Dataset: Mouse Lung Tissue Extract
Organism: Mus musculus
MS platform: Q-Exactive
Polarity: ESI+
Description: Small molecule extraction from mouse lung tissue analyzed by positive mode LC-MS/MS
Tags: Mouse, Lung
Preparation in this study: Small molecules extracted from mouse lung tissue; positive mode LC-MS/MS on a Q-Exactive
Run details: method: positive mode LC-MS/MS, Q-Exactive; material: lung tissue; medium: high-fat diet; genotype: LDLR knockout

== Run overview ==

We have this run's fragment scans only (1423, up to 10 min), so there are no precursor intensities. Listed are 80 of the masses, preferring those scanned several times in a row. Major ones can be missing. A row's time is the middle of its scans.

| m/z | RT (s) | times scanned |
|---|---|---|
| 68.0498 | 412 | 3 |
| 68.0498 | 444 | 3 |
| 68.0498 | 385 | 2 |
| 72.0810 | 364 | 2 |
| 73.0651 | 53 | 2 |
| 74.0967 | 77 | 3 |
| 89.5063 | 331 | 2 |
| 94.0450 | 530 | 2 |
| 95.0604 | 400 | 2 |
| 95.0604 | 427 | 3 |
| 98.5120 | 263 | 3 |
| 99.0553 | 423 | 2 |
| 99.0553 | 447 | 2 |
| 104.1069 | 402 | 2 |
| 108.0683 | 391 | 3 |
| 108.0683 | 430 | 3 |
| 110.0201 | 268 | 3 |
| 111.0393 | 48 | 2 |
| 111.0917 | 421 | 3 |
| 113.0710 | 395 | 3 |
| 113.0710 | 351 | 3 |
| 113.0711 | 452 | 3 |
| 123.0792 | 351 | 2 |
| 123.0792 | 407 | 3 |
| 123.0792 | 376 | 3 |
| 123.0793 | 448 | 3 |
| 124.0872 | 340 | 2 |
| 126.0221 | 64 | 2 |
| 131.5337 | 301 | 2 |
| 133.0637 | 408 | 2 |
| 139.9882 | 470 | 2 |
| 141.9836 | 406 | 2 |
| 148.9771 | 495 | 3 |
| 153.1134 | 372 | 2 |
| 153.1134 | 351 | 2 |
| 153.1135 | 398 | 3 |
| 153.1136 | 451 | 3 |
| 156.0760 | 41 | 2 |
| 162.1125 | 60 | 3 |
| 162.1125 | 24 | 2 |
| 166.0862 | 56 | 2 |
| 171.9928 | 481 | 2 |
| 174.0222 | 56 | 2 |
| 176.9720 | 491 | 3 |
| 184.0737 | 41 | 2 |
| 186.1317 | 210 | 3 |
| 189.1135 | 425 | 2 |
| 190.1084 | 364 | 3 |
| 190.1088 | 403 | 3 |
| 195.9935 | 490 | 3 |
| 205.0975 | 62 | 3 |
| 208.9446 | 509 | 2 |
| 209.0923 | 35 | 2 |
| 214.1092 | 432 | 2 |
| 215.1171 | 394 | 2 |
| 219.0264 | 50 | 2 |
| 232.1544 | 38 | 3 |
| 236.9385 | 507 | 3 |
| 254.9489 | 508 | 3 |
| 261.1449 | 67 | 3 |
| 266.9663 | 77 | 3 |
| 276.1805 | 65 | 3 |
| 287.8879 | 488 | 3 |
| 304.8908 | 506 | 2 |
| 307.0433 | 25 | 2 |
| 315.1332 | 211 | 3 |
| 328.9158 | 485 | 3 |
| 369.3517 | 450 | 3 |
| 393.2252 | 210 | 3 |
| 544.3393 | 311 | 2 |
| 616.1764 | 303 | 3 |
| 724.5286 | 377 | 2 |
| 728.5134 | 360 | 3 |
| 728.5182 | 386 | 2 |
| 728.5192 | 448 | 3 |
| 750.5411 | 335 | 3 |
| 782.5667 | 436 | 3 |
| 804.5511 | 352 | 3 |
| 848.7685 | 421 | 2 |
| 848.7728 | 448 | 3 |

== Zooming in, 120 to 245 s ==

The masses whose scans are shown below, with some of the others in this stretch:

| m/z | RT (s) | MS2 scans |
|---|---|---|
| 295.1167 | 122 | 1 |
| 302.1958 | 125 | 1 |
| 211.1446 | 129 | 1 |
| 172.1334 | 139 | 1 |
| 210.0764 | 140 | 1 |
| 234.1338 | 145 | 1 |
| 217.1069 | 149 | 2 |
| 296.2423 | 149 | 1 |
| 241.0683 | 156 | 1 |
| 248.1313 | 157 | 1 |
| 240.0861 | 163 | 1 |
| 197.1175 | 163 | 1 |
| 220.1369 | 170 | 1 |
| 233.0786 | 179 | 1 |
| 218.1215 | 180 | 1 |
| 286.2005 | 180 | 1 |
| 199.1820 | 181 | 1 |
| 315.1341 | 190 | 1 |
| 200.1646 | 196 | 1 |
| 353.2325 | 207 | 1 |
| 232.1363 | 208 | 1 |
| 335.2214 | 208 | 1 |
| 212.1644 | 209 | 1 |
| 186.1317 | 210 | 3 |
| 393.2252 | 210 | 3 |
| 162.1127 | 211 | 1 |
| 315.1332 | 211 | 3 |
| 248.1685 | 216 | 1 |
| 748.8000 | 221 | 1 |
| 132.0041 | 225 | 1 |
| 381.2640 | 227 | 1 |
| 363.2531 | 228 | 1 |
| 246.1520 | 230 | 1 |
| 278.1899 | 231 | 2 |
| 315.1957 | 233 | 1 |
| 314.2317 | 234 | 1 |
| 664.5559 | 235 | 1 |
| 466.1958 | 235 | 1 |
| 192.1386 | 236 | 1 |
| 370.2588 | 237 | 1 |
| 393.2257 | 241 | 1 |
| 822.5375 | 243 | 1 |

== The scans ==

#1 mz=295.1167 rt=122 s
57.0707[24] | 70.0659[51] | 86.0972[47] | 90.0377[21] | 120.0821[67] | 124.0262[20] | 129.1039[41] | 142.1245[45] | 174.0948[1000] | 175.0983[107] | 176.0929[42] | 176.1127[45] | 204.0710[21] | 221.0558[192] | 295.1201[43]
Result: By mass alone: 120.0821 C8H10N+, 70.0659 C4H8N+. Formula: undetermined. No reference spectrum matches.

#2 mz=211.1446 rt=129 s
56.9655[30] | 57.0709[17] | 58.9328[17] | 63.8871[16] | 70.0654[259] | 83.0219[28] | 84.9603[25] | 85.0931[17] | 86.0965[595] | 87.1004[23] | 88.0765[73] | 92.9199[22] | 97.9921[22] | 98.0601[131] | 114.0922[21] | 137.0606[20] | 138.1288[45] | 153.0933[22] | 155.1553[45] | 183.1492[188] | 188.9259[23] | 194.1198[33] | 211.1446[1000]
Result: Level 2: Cyclo(proline-leucine) | C11H18N2O2 | [M+H]+ | CC(C)CC1N=C(O)C2CCCN2C1=O Stereochemistry is not determined. Compound class: Organic acids and derivatives / Carboxylic acids and derivatives.
Annotated peaks: 211.1446: C11H19N2O2+ precursor; 183.1492: C10H19N2O+; 155.1553: C9H19N2+; 138.1288: C9H16N+; 114.0922: C6H12NO+; 98.0601: C5H8NO+; 86.0965: C5H12N+; 70.0654: C4H8N+

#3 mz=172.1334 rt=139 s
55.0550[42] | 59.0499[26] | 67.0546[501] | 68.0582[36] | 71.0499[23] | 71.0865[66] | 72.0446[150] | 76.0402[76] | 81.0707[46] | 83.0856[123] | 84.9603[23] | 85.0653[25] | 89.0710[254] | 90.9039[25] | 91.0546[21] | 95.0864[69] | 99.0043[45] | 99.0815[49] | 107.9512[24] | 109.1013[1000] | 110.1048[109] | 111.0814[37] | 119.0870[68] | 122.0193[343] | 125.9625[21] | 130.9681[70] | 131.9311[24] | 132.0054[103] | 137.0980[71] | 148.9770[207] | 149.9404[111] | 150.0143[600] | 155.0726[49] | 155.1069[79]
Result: Ion C9H18NO2+, likely [M+NH4]+ of C9H14O2; structure open. (p = 0.92).
Annotated peaks: 155.1069: C9H15O2+; 119.0870: C9H11+; 109.1013: C8H13+; 99.0815: C6H11O+; 95.0864: C7H11+; 83.0856: C6H11+; 81.0707: C6H9+; 71.0865: C5H11+; 67.0546: C5H7+; 55.0550: C4H7+

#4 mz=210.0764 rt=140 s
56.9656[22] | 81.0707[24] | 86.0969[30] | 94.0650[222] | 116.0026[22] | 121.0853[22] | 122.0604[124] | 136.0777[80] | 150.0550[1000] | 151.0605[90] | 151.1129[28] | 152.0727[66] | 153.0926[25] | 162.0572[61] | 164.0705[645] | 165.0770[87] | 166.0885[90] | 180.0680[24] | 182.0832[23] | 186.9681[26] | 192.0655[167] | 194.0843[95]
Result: The ion is C10H12NO4+. (p = 1.00).
Annotated peaks: 192.0655: C10H10NO3+; 164.0705: C9H10NO2+; 150.0550: C8H8NO2+; 122.0604: C7H8NO+; 94.0650: C6H8N+

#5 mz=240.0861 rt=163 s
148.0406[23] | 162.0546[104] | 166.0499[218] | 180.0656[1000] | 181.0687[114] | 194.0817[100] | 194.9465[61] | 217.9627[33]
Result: The ion is C11H14NO5+. (p = 1.00).
Annotated peaks: 194.0817: C10H12NO3+; 180.0656: C9H10NO3+; 166.0499: C8H8NO3+; 162.0546: C9H8NO2+

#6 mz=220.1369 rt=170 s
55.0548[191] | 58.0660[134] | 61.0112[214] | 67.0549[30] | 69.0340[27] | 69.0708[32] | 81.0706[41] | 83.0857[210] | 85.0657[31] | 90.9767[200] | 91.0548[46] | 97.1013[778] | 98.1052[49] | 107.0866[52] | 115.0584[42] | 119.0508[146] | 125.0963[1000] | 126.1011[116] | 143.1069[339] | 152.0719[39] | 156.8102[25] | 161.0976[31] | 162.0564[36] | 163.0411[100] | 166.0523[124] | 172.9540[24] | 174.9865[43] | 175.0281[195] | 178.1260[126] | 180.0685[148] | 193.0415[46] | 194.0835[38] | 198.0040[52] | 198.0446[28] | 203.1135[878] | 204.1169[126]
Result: The ion is C10H22NO2S+. (p = 0.96).
Annotated peaks: 178.1260: C8H20NOS+; 143.1069: C8H15O2+; 125.0963: C8H13O+; 115.0584: C6H11S+; 107.0866: C8H11+; 97.1013: C7H13+; 91.0548: C7H7+; 83.0857: C6H11+; 81.0706: C6H9+; 61.0112: C2H5S+; 58.0660: C3H8N+; 55.0548: C4H7+

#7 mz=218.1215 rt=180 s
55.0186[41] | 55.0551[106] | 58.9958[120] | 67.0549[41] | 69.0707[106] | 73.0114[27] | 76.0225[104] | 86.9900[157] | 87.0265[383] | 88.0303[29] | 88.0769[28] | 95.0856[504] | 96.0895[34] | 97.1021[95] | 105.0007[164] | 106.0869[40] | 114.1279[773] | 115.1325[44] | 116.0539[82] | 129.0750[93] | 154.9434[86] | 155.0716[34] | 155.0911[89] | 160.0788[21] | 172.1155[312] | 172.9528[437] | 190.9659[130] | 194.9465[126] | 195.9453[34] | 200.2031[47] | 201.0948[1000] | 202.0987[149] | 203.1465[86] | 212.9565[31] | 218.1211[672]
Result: Ion C10H20NO2S+, likely [M+H]+ of C10H19NO2S; structure open. (p = 0.96). Class: Carboxylic acids and derivatives.
Possible structures for C10H19NO2S [M+H]+ (probability): 2-hexyl-1,3-thiazolidine-4-carboxylic acid, CCCCCCC1NC(C(=O)O)CS1: 38%; something else: 62%
Annotated peaks: 218.1211: C10H20NO2S+ precursor; 201.0948: C10H17O2S+; 172.1155: C9H18NS+; 116.0539: C5H10NS+; 114.1279: C7H16N+; 105.0007: C3H5O2S+; 97.1021: C7H13+; 95.0856: C7H11+; 87.0265: C4H7S+; 86.9900: C3H3OS+; 76.0225: C2H6NS+; 69.0707: C5H9+; 67.0549: C5H7+; 58.9958: C2H3S+; 55.0551: C4H7+; 55.0186: C3H3O+

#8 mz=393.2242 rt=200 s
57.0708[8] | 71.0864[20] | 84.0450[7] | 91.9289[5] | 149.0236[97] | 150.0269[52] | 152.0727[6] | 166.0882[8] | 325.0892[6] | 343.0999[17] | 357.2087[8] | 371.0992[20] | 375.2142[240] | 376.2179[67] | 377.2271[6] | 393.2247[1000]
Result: Ion C20H34NaO6+, likely [M+Na]+ of C20H34O6; structure open. (p = 0.91).
Annotated peaks: 393.2247: C20H34NaO6+ precursor; 375.2142: C20H32NaO5+; 149.0236: C8H5O3+; 71.0864: C5H11+

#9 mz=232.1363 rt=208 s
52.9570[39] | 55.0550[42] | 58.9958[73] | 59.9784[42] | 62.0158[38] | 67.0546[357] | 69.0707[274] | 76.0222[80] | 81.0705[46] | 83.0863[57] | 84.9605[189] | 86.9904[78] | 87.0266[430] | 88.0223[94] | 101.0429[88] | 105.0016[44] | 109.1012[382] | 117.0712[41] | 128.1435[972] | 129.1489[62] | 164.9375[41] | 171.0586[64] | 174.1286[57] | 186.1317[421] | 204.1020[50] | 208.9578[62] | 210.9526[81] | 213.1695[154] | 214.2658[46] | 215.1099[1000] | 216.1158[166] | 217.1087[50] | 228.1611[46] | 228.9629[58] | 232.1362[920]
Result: Ion C11H22NO2S+, likely [M+H]+ of C11H21NO2S; structure open. (p = 0.96). Class: Carboxylic acids and derivatives.
Possible structures for C11H21NO2S [M+H]+ (probability): 2-heptyl-1,3-thiazolidine-4-carboxylic acid, CCCCCCCC1NC(C(=O)O)CS1: 52%; 2-heptan-3-yl-1,3-thiazolidine-4-carboxylic acid, CCCCC(CC)C1NC(C(=O)O)CS1: 6%; something else: 42%
Annotated peaks: 232.1362: C11H22NO2S+ precursor; 215.1099: C11H19O2S+; 186.1317: C10H20NS+; 128.1435: C8H18N+; 117.0712: C9H9+; 109.1012: C8H13+; 105.0016: C3H5O2S+; 101.0429: C5H9S+; 88.0223: C3H6NS+; 87.0266: C4H7S+; 86.9904: C3H3OS+; 83.0863: C6H11+; 81.0705: C6H9+; 76.0222: C2H6NS+; 69.0707: C5H9+; 67.0546: C5H7+; 58.9958: C2H3S+; 55.0550: C4H7+

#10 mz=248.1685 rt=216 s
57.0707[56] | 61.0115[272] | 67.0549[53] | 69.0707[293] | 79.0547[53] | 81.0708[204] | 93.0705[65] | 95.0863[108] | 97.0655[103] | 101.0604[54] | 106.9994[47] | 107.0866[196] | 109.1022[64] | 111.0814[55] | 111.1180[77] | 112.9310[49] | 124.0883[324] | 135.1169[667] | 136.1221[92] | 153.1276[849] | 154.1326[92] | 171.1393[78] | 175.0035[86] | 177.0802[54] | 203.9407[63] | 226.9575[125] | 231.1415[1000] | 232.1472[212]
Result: The ion is C12H26NO2S+. (p = 0.93).
Annotated peaks: 231.1415: C12H23O2S+; 171.1393: C10H19O2+; 153.1276: C10H17O+; 135.1169: C10H15+; 111.1180: C8H15+; 111.0814: C7H11O+; 109.1022: C8H13+; 107.0866: C8H11+; 101.0604: C5H9O2+; 97.0655: C6H9O+; 95.0863: C7H11+; 93.0705: C7H9+; 81.0708: C6H9+; 79.0547: C6H7+; 69.0707: C5H9+; 67.0549: C5H7+; 61.0115: C2H5S+; 57.0707: C4H9+

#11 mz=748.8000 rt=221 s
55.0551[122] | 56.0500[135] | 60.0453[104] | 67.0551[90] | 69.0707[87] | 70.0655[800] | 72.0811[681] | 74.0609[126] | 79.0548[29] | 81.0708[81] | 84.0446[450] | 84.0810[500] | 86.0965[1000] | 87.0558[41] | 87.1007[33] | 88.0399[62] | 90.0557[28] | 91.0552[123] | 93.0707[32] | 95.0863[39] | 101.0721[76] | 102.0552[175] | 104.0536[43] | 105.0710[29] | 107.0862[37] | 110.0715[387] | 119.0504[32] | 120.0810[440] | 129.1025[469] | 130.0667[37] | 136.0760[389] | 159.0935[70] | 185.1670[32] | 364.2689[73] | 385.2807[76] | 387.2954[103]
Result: By mass alone: 120.0810 C8H10N+, 102.0552 C4H8NO2+, 101.0721 C4H9N2O+, 91.0552 C7H7+, 88.0399 C3H6NO2+, 86.0965 C5H12N+, 84.0810 C5H10N+, 84.0446 C4H6NO+, 81.0708 C6H9+, 74.0609 C3H8NO+, 72.0811 C4H10N+, 70.0655 C4H8N+, 69.0707 C5H9+, 67.0551 C5H7+, 60.0453 C2H6NO+, 56.0500 C3H6N+, 55.0551 C4H7+. Often a marker: 120.0810 (phenylalanine immonium), 86.0965 (leucine or isoleucine immonium), 84.0810 (lysine or pipecolate immonium); isomers are possible. Formula: undetermined. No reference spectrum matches.

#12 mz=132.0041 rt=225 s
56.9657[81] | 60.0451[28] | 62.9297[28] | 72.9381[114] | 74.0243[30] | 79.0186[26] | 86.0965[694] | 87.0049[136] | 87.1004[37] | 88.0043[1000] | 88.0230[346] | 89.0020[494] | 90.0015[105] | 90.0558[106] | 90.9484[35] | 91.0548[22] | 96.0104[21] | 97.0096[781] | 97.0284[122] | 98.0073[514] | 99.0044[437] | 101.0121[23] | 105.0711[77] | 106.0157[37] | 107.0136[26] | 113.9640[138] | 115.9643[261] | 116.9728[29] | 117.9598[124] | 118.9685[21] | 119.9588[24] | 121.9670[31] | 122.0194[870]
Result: Formula: undetermined. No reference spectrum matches.

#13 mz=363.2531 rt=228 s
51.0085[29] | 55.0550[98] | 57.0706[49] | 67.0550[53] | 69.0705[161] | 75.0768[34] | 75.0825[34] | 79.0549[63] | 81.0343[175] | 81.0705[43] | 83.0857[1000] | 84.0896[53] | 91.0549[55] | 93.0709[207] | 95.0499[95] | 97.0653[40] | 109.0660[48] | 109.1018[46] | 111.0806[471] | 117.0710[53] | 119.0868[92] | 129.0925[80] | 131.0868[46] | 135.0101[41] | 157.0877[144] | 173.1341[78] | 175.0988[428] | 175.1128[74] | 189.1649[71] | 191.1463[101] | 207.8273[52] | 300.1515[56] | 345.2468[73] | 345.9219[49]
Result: The ion is C22H35O4+. This ion alone may not settle the call. (p = 0.96).
Annotated peaks: 189.1649: C14H21+; 175.1128: C12H15O+; 131.0868: C10H11+; 119.0868: C9H11+; 117.0710: C9H9+; 111.0806: C7H11O+; 109.1018: C8H13+; 109.0660: C7H9O+; 95.0499: C6H7O+; 93.0709: C7H9+; 91.0549: C7H7+; 83.0857: C6H11+; 81.0705: C6H9+; 81.0343: C5H5O+; 79.0549: C6H7+; 69.0705: C5H9+; 67.0550: C5H7+; 57.0706: C4H9+; 55.0550: C4H7+

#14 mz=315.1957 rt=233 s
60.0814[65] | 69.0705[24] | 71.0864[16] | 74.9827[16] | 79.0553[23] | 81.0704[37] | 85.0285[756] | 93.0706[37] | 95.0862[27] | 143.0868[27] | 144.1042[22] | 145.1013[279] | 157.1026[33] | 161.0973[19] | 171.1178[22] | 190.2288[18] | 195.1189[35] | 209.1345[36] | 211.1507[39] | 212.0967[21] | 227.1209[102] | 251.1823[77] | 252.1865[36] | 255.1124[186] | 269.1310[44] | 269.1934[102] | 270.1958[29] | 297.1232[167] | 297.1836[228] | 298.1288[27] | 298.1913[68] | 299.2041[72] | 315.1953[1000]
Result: The ion is C20H27O3+. (p = 0.99).
Possible structures for C20H28O4 [M+H-H2O]+ (probability): CC(C)(O)c1ccc2c(c1)C(O)CC1C(C)(C(=O)O)CCCC21C: 18%; CC(C)(O)c1ccc2c(c1)CCC1C(C)(C(=O)O)CCC(O)C21C: 3%; something else: 79%
Annotated peaks: 315.1953: C20H27O3+ precursor; 297.1836: C20H25O2+; 157.1026: C12H13+; 145.1013: C11H13+; 93.0706: C7H9+; 85.0285: C4H5O2+; 81.0704: C6H9+

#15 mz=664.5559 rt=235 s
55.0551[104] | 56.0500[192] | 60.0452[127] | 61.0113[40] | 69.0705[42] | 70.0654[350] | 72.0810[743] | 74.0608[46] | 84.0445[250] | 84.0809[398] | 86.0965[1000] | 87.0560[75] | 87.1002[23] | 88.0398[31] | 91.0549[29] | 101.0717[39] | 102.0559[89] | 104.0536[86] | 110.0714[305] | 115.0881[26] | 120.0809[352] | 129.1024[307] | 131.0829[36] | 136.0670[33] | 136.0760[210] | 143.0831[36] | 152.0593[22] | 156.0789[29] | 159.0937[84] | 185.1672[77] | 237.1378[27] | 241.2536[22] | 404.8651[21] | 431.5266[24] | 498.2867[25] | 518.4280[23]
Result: By mass alone: 120.0809 C8H10N+, 102.0559 C4H8NO2+, 87.0560 C3H7N2O+, 86.0965 C5H12N+, 84.0809 C5H10N+, 84.0445 C4H6NO+, 72.0810 C4H10N+, 70.0654 C4H8N+, 60.0452 C2H6NO+, 56.0500 C3H6N+, 55.0551 C4H7+. Often a marker: 120.0809 (phenylalanine immonium), 86.0965 (leucine or isoleucine immonium), 84.0809 (lysine or pipecolate immonium); isomers are possible. Formula: undetermined. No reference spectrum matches.

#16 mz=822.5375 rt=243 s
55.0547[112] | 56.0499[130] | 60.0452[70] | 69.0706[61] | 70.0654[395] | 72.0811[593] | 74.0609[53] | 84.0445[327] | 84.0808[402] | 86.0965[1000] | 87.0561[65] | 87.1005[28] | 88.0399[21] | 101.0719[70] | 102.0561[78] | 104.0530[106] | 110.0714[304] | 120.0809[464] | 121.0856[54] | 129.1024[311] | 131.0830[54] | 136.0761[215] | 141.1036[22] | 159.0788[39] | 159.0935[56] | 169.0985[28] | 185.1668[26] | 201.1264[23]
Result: By mass alone: 120.0809 C8H10N+, 102.0561 C4H8NO2+, 101.0719 C4H9N2O+, 87.0561 C3H7N2O+, 86.0965 C5H12N+, 84.0808 C5H10N+, 84.0445 C4H6NO+, 74.0609 C3H8NO+, 72.0811 C4H10N+, 70.0654 C4H8N+, 69.0706 C5H9+, 60.0452 C2H6NO+, 56.0499 C3H6N+, 55.0547 C4H7+. Often a marker: 120.0809 (phenylalanine immonium), 86.0965 (leucine or isoleucine immonium), 84.0808 (lysine or pipecolate immonium); isomers are possible. Formula: undetermined. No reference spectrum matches.

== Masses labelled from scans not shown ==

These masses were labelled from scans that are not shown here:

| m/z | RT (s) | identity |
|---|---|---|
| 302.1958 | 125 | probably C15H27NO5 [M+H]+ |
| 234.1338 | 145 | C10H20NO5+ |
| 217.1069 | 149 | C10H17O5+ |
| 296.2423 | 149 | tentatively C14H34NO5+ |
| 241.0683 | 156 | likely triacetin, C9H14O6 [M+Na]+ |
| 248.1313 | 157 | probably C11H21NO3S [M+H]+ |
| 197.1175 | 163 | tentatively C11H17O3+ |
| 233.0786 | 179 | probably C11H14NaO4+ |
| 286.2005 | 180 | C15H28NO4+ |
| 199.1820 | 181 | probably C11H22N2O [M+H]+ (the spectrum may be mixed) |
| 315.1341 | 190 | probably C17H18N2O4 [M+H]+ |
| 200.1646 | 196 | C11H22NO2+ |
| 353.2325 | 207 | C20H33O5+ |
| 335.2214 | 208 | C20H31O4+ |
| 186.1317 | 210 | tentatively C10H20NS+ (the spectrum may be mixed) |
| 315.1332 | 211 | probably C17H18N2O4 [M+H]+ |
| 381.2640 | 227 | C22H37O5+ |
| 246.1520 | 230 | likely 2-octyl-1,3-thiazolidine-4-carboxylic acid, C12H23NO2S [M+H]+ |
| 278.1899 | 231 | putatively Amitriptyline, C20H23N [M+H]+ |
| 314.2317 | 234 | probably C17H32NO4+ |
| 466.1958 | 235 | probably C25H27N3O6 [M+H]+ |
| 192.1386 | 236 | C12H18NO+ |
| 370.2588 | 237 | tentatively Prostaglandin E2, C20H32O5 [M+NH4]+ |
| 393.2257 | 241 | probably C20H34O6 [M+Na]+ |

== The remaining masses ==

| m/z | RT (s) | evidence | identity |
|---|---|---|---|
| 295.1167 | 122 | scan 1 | unlabelled |
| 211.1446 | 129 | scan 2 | putatively Cyclo(proline-leucine) or an isomer, C11H18N2O2 [M+H]+ |
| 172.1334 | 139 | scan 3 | probably C9H14O2 [M+NH4]+ |
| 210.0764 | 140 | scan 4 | C10H12NO4+ |
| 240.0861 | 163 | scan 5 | C11H14NO5+ |
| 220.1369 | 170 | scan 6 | C10H22NO2S+ |
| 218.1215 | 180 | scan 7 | probably C10H19NO2S [M+H]+ |
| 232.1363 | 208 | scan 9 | probably C11H21NO2S [M+H]+ |
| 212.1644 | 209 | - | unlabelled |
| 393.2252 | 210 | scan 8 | probably C20H34O6 [M+Na]+ |
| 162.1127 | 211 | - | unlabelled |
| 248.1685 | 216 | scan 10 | C12H26NO2S+ |
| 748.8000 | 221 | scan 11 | unlabelled |
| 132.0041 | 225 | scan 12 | unlabelled |
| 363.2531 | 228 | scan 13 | probably C22H35O4+ |
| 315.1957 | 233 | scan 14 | C20H27O3+ |
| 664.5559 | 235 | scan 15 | unlabelled |
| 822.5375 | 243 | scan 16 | unlabelled |